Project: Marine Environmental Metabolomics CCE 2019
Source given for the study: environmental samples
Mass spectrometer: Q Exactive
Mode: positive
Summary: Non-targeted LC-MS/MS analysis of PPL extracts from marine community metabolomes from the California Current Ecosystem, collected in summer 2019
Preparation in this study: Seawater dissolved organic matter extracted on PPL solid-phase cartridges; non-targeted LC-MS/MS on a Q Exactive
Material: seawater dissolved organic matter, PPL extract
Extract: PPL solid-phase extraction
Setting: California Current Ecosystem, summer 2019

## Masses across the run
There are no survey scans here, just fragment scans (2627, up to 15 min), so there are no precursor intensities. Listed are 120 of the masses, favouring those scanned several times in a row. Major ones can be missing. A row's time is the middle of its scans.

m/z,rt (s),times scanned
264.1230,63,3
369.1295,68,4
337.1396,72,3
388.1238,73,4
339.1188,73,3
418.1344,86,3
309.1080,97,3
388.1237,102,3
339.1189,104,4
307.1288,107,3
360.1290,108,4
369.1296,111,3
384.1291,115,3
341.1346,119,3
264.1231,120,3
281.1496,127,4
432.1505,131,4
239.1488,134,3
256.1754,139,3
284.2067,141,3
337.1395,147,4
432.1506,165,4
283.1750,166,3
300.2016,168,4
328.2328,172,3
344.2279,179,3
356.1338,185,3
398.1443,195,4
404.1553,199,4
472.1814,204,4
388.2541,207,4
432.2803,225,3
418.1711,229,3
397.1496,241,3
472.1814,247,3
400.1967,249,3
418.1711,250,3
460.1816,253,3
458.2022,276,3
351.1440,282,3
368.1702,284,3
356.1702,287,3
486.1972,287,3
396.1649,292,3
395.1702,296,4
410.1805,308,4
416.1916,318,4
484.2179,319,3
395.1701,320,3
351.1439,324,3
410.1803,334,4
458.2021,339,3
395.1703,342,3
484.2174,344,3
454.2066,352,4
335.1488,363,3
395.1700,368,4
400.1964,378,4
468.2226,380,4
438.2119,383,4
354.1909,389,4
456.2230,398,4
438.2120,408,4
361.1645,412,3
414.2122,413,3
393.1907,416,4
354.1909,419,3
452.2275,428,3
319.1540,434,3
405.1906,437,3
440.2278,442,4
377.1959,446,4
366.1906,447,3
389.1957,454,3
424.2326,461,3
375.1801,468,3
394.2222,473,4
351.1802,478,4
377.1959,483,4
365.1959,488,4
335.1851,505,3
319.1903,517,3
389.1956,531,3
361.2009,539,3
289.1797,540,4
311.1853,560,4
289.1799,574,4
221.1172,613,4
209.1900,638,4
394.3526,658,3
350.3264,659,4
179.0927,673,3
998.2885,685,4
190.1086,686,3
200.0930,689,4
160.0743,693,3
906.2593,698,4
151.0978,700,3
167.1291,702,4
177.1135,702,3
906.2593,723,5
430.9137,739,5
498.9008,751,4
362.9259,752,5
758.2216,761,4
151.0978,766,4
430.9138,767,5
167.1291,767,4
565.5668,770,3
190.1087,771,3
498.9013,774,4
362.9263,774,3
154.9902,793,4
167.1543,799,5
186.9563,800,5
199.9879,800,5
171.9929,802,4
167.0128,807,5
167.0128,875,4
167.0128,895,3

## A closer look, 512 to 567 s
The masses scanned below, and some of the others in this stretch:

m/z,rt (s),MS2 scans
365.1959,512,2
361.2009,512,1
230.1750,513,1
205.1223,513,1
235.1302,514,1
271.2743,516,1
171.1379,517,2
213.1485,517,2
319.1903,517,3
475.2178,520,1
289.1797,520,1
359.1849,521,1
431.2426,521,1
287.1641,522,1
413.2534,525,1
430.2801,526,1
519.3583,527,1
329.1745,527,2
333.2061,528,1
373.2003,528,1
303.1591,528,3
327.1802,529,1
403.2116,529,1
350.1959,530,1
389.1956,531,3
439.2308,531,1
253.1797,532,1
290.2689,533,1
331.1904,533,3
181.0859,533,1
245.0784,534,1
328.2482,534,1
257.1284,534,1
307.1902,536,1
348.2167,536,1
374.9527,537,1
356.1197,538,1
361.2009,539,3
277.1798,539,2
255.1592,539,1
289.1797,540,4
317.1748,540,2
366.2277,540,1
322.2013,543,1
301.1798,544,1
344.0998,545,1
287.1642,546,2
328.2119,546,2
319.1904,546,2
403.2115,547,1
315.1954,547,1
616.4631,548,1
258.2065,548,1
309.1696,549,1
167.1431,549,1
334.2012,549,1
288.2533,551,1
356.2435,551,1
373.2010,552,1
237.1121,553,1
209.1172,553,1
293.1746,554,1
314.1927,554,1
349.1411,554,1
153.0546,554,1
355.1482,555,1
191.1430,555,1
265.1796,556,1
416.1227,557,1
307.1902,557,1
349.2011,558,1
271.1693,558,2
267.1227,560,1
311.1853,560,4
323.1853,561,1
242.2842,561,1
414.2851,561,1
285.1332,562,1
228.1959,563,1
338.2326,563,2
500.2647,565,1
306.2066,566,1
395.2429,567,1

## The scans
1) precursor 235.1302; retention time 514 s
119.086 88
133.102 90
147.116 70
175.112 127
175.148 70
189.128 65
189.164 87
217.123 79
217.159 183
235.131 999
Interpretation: Fragments: 175.112 C12H15O+, 147.116 C11H15+, 133.102 C10H13+, 119.086 C9H11+. Ion formula probably C12H20NaO3+. Estimated probability 0.78.

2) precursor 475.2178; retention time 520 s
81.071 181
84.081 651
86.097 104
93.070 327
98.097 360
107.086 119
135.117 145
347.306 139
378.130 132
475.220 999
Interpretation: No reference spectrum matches. No confident formula. Low-mass fragments fit 135.117 C10H15+, 98.097 C6H12N+, 93.070 C7H9+, 84.081 C5H10N+, 81.071 C6H9+.

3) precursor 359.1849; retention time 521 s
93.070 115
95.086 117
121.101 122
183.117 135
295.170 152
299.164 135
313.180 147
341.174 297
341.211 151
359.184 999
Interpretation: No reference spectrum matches. No confident formula. Mass differences fit H2O to 341.174, CH2O2 to 313.180, C2H4O2 to 299.164, CH2O2 + H2O to 295.170. Low-mass fragments fit 121.101 C9H13+, 95.086 C7H11+, 93.070 C7H9+.

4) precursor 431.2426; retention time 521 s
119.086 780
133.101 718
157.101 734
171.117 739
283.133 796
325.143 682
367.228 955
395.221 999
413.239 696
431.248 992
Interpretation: Likely formula C25H34O6 ([M+H]+, ion C25H35O6+). Estimated probability 0.83.
Structure candidates for C25H34O6 [M+H]+, most likely first: Ganodernoid B, CC(C(=O)O)C1CC(=O)C2(C)C3=C(C(=O)CC12C)C1(C)CCC(=O)C(C)(C)C1CC3O, p=0.15; CC1(C)OC(=O)CCC2(C)C1CCC13CC4(C)C(=O)C(C)(CC21)C31COC(=O)C1C4O (in silico), p=0.03; C=C1C2(C)CC3C4(C)CCC(=O)OC(C)(C)C4CCC3(C)C13C(=O)OC(C)C3(O)C2=O (in silico), p=0.03; not listed, p=0.79

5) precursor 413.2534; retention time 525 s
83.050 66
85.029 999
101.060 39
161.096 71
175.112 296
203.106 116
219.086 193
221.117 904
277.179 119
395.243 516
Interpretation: Assigned product ions: 395.243 C22H35O6+, 221.117 C13H17O3+, 175.112 C12H15O+, 85.029 C4H5O2+. Likely formula C22H36O7 ([M+H]+, ion C22H37O7+). Estimated probability 0.79.

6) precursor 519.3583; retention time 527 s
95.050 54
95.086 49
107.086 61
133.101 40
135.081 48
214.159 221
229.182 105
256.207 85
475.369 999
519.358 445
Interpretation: Ion formula probably C33H47N2O3+. Estimated probability 0.86.

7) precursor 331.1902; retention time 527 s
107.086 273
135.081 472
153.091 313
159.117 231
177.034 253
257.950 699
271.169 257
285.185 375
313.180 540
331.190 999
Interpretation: Fragment formulas: 285.185 C19H25O2+, 135.081 C9H11O+. The ion is C20H27O4+. Estimated probability 1.00.

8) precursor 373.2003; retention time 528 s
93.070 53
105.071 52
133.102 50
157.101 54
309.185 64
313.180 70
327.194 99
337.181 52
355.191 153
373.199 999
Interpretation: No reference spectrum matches. No confident formula. Mass differences fit H2O to 355.191, 2 H2O to 337.181, C2H4O2 to 313.180, CH2O2 + H2O to 309.185. Low-mass fragments fit 133.102 C10H13+, 105.071 C8H9+, 93.070 C7H9+.

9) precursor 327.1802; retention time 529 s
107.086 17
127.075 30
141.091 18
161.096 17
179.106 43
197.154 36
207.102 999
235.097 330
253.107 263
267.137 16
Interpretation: Fragments: 207.102 C12H15O3+, 179.106 C11H15O2+. Likely formula C17H26O6 ([M+H]+, ion C17H27O6+). Estimated probability 0.86.

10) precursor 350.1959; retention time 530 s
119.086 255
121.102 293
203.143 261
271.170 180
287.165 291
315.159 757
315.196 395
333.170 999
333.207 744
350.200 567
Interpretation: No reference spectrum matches. No confident formula. Mass differences fit NH3 to 333.170, H2O + NH3 to 315.159. Low-mass fragments fit 121.102 C9H13+, 119.086 C9H11+.

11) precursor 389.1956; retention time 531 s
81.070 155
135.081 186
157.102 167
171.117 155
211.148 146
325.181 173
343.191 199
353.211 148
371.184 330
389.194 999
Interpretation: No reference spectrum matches. No confident formula. Mass differences fit CH2O2 to 343.191, CH2O2 + H2O to 325.181. Low-mass fragments fit 171.117 C13H15+, 157.102 C12H13+, 135.081 C9H11O+, 81.070 C6H9+.

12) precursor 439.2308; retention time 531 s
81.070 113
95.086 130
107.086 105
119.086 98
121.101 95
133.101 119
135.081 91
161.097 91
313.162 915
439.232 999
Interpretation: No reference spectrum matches. No confident formula. Low-mass fragments fit 133.101 C10H13+, 119.086 C9H11+, 107.086 C8H11+, 95.086 C7H11+, 81.070 C6H9+.

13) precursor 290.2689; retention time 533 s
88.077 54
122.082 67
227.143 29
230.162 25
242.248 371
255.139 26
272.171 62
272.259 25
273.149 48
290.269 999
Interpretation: Fragment formulas: 242.248 C15H32NO+, 122.082 C4H12NO3+, 88.077 C4H10NO+. Likely formula C16H35NO3 ([M+H]+, ion C16H36NO3+). Estimated probability 0.70.
Structure candidates, most likely first: 16-hydroxypalmitic acid, O=C(O)CCCCCCCCCCCCCCCO as [M+NH4]+, p=0.09; N,N-bis(2-hydroxyethyl)dodecan-1-amine oxide, CCCCCCCCCCCC[N+]([O-])(CCO)CCO as [M+H]+, p=0.05; not listed, p=0.86

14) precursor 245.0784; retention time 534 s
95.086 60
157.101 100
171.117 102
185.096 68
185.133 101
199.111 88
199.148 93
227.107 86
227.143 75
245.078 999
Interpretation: Ion formula probably C12H14NaO4+.

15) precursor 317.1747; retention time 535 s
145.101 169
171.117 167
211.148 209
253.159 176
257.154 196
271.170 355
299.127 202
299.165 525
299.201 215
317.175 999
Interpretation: Assigned product ions: 299.165 C19H23O3+, 271.170 C18H23O2+. Likely formula C19H24O4 ([M+H]+, ion C19H25O4+). Estimated probability 0.75.

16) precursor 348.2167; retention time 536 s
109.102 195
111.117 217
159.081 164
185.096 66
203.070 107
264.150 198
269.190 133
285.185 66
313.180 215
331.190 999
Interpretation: Peaks explained: 111.117 C8H15+, 109.102 C8H13+. Likely formula C20H26O4 ([M+NH4]+, ion C20H30NO4+).

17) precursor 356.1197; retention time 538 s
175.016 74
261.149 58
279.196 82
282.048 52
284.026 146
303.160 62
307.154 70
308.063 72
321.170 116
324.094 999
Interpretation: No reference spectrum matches. Tentative formulas, best first: C13H26NO6S2+ 0.14. Mass differences fit CH4O to 324.094.

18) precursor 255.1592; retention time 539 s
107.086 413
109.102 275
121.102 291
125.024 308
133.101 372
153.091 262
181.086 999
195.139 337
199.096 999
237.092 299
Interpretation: Assigned ions: 199.096 C10H15O4+, 181.086 C10H13O3+, 133.101 C10H13+, 107.086 C8H11+. Likely formula C14H22O4 ([M+H]+, ion C14H23O4+). Estimated probability 0.89.

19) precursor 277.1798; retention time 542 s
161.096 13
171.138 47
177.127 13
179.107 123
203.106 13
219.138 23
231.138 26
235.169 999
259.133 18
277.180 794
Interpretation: Fragments: 235.169 C15H23O2+, 179.107 C11H15O2+, 171.138 C10H19O2+. Likely formula C17H24O3 ([M+H]+, ion C17H25O3+). Estimated probability 0.74.
Structure candidates for C17H24O3 [M+H]+, most likely first: (3,6-ditert-butyl-2-formylphenyl) acetate, CC(=O)Oc1c(C(C)(C)C)ccc(C(C)(C)C)c1C=O, p=0.09; (2,6-ditert-butyl-4-formylphenyl) acetate, CC(=O)Oc1c(C(C)(C)C)cc(C=O)cc1C(C)(C)C, p=0.04; CC(=O)OC=C1C=C(C(C)(C)C)C(=O)C(C(C)(C)C)=C1, p=0.03; not listed, p=0.84

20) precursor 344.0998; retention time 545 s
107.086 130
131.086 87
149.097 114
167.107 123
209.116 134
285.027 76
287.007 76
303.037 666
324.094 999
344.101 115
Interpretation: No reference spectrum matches. No confident formula. Mass differences fit HF to 324.094. Low-mass fragments fit 149.097 C10H13O+, 131.086 C10H11+, 107.086 C8H11+.

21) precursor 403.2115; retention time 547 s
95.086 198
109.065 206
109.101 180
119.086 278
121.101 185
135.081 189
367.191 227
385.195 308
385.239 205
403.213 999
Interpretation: Assigned ions: 367.191 C23H27O4+, 119.086 C9H11+, 109.065 C7H9O+, 95.086 C7H11+. Likely formula C23H30O6 ([M+H]+, ion C23H31O6+). Estimated probability 0.81.

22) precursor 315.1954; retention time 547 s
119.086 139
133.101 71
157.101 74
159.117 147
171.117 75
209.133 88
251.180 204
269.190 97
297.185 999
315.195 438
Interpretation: Peaks explained: 251.180 C19H23+, 209.133 C16H17+, 171.117 C13H15+, 159.117 C12H15+, 157.101 C12H13+, 119.086 C9H11+. The ion is C20H27O3+.

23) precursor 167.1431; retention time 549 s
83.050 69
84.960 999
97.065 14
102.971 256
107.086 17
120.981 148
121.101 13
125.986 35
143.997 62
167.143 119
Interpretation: The ion is C11H19O+. This scan alone may not settle the call. Some main peaks are unassigned, so the spectrum may be mixed.

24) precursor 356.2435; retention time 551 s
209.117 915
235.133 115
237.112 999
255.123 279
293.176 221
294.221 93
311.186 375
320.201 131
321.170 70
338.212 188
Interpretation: Fragments: 311.186 C17H27O5+, 293.176 C17H25O4+, 255.123 C13H19O5+, 209.117 C12H17O3+. Likely formula C19H30O5 ([M+NH4]+, ion C19H34NO5+). Estimated probability 0.83.

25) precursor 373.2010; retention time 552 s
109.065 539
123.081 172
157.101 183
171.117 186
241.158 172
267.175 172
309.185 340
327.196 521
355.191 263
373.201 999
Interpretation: Fragment formulas: 327.196 C21H27O3+, 109.065 C7H9O+. Likely formula C22H28O5 ([M+H]+, ion C22H29O5+). Estimated probability 0.86.

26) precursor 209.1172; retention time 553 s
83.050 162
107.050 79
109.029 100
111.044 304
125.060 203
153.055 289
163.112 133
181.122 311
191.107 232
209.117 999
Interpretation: The ion is C12H17O3+. Estimated probability 1.00.

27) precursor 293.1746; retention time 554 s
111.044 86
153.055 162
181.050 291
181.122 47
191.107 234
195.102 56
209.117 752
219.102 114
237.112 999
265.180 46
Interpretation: Fragment formulas: 237.112 C13H17O4+, 209.117 C12H17O3+, 191.107 C12H15O2+, 181.050 C9H9O4+. Likely formula C17H24O4 ([M+H]+, ion C17H25O4+). Estimated probability 0.84.

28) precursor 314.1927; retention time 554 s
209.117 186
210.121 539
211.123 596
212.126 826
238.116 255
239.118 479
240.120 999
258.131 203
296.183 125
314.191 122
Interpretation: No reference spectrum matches. No confident formula. Mass differences fit H2O to 296.183, C4H8 to 258.131.

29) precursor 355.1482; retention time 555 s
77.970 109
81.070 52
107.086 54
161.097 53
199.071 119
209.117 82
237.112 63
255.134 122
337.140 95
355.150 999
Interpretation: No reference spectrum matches. No confident formula. Mass differences fit H2O to 337.140. Low-mass fragments fit 107.086 C8H11+, 81.070 C6H9+.

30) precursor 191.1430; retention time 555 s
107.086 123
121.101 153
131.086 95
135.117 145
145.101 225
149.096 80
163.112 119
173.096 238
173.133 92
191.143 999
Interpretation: Peaks explained: 145.101 C11H13+, 135.117 C10H15+, 121.101 C9H13+, 107.086 C8H11+. The ion is C13H19O+. Estimated probability 1.00.

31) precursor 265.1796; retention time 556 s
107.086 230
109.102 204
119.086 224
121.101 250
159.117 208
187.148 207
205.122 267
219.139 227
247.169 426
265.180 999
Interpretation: Fragments: 247.169 C16H23O2+, 219.139 C14H19O2+, 205.122 C13H17O2+, 121.101 C9H13+, 119.086 C9H11+, 107.086 C8H11+. The ion is C16H25O3+. Estimated probability 0.98.

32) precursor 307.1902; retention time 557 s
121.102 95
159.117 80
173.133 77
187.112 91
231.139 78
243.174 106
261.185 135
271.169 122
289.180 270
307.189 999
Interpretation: Assigned ions: 289.180 C18H25O3+, 271.169 C18H23O2+, 261.185 C17H25O2+, 243.174 C17H23O+, 187.112 C13H15O+, 121.102 C9H13+. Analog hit: parthenolide | C=C1C(=O)OC2C1CCC(C)=CCCC1(C)OC21 | [M+H]+ | delta +58.0419 | +C3H6O. That gives C18H26O4 ([M+H]+). The scaffold is a hypothesis.

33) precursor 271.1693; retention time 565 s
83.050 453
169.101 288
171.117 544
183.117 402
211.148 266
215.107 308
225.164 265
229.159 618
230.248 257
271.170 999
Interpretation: Elutes with scan 32, and together they fit one molecule, C18H26O4, as [M+H]+ there and [M+H-2H2O]+ here. The ion is then C18H23O2+.

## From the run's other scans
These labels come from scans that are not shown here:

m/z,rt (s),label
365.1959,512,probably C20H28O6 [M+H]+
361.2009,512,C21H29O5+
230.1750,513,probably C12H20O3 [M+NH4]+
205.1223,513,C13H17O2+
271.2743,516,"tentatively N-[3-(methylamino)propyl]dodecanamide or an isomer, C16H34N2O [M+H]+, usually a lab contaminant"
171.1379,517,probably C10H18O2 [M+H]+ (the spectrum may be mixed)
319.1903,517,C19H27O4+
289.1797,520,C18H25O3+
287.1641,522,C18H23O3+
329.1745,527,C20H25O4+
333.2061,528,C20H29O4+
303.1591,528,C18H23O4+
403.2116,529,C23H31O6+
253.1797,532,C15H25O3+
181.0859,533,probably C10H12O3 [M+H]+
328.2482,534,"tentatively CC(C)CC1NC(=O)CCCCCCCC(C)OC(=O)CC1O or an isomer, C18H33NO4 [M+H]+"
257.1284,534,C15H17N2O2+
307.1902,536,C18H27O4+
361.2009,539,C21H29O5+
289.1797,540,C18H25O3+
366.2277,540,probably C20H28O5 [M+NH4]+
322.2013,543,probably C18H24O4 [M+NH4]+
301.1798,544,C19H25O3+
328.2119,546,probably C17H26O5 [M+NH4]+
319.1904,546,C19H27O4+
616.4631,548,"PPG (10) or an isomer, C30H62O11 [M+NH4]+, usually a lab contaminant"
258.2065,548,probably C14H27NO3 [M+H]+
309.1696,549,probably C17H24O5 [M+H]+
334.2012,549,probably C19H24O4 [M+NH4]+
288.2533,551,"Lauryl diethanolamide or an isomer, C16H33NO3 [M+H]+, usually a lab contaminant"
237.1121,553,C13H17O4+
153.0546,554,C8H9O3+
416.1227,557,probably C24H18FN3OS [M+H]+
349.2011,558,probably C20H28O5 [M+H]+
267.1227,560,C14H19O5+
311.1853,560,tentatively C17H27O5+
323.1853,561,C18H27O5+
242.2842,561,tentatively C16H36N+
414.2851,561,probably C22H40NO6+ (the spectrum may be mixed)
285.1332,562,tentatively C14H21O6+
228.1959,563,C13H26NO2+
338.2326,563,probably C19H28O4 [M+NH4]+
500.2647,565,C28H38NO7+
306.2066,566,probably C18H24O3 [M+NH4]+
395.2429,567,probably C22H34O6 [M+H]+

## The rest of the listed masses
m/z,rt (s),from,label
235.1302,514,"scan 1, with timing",probably [M+Na]+ of the molecule that gives 230.1750 (C12H20O3)
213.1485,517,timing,probably [M+H]+ of the molecule that gives 230.1750 (C12H20O3)
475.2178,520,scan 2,unlabelled
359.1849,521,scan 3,unlabelled
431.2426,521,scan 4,probably C25H34O6 [M+H]+
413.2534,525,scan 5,probably C22H36O7 [M+H]+
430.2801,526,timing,probably [M+NH4]+ of the molecule that gives 413.2534 (C22H36O7)
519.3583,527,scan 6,tentatively C33H47N2O3+
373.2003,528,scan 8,unlabelled
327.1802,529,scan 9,probably C17H26O6 [M+H]+
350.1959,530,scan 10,unlabelled
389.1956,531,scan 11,unlabelled
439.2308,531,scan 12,unlabelled
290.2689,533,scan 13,probably C16H35NO3 [M+H]+
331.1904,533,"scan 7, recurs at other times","C20H27O4+ (perhaps background, or a peak's tail)"
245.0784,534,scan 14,tentatively C12H14NaO4+
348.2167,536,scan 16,probably C20H26O4 [M+NH4]+
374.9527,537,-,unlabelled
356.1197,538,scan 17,unlabelled
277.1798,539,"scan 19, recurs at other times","probably C17H24O3 [M+H]+ (perhaps background, or a peak's tail)"
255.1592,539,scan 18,probably C14H22O4 [M+H]+
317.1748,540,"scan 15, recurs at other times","probably C19H24O4 [M+H]+ (perhaps background, or a peak's tail)"
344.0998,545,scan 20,unlabelled
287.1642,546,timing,probably [M+H-H2O]+ of the molecule that gives 322.2013 (C18H24O4)
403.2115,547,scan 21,probably C23H30O6 [M+H]+
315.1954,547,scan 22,probably C20H27O3+
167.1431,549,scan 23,probably C11H19O+ (the spectrum may be mixed)
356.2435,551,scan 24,probably C19H30O5 [M+NH4]+
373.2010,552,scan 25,probably C22H28O5 [M+H]+
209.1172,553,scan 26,C12H17O3+
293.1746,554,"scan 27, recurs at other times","probably C17H24O4 [M+H]+ (perhaps background, or a peak's tail)"
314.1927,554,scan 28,unlabelled
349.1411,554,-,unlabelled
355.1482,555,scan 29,unlabelled
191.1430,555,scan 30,C13H19O+
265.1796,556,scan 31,C16H25O3+
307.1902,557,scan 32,probably C18H26O4 [M+H]+
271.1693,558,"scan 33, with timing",probably [M+H-2H2O]+ of the molecule that gives 307.1902 (C18H26O4)

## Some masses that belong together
- At 513 s, 3 masses probably come from one molecule, C12H20O3: 230.1750 [M+NH4]+, 213.1485 [M+H]+ and 235.1302 [M+Na]+.
- At 525 s, 2 masses probably come from one molecule, C22H36O7: 413.2534 [M+H]+ and 430.2801 [M+NH4]+.
- At 543 s, 2 masses probably come from one molecule, C18H24O4: 322.2013 [M+NH4]+ and 287.1642 [M+H-H2O]+.
- At 557 s, 2 masses probably come from one molecule, C18H26O4: 307.1902 [M+H]+ and 271.1693 [M+H-2H2O]+.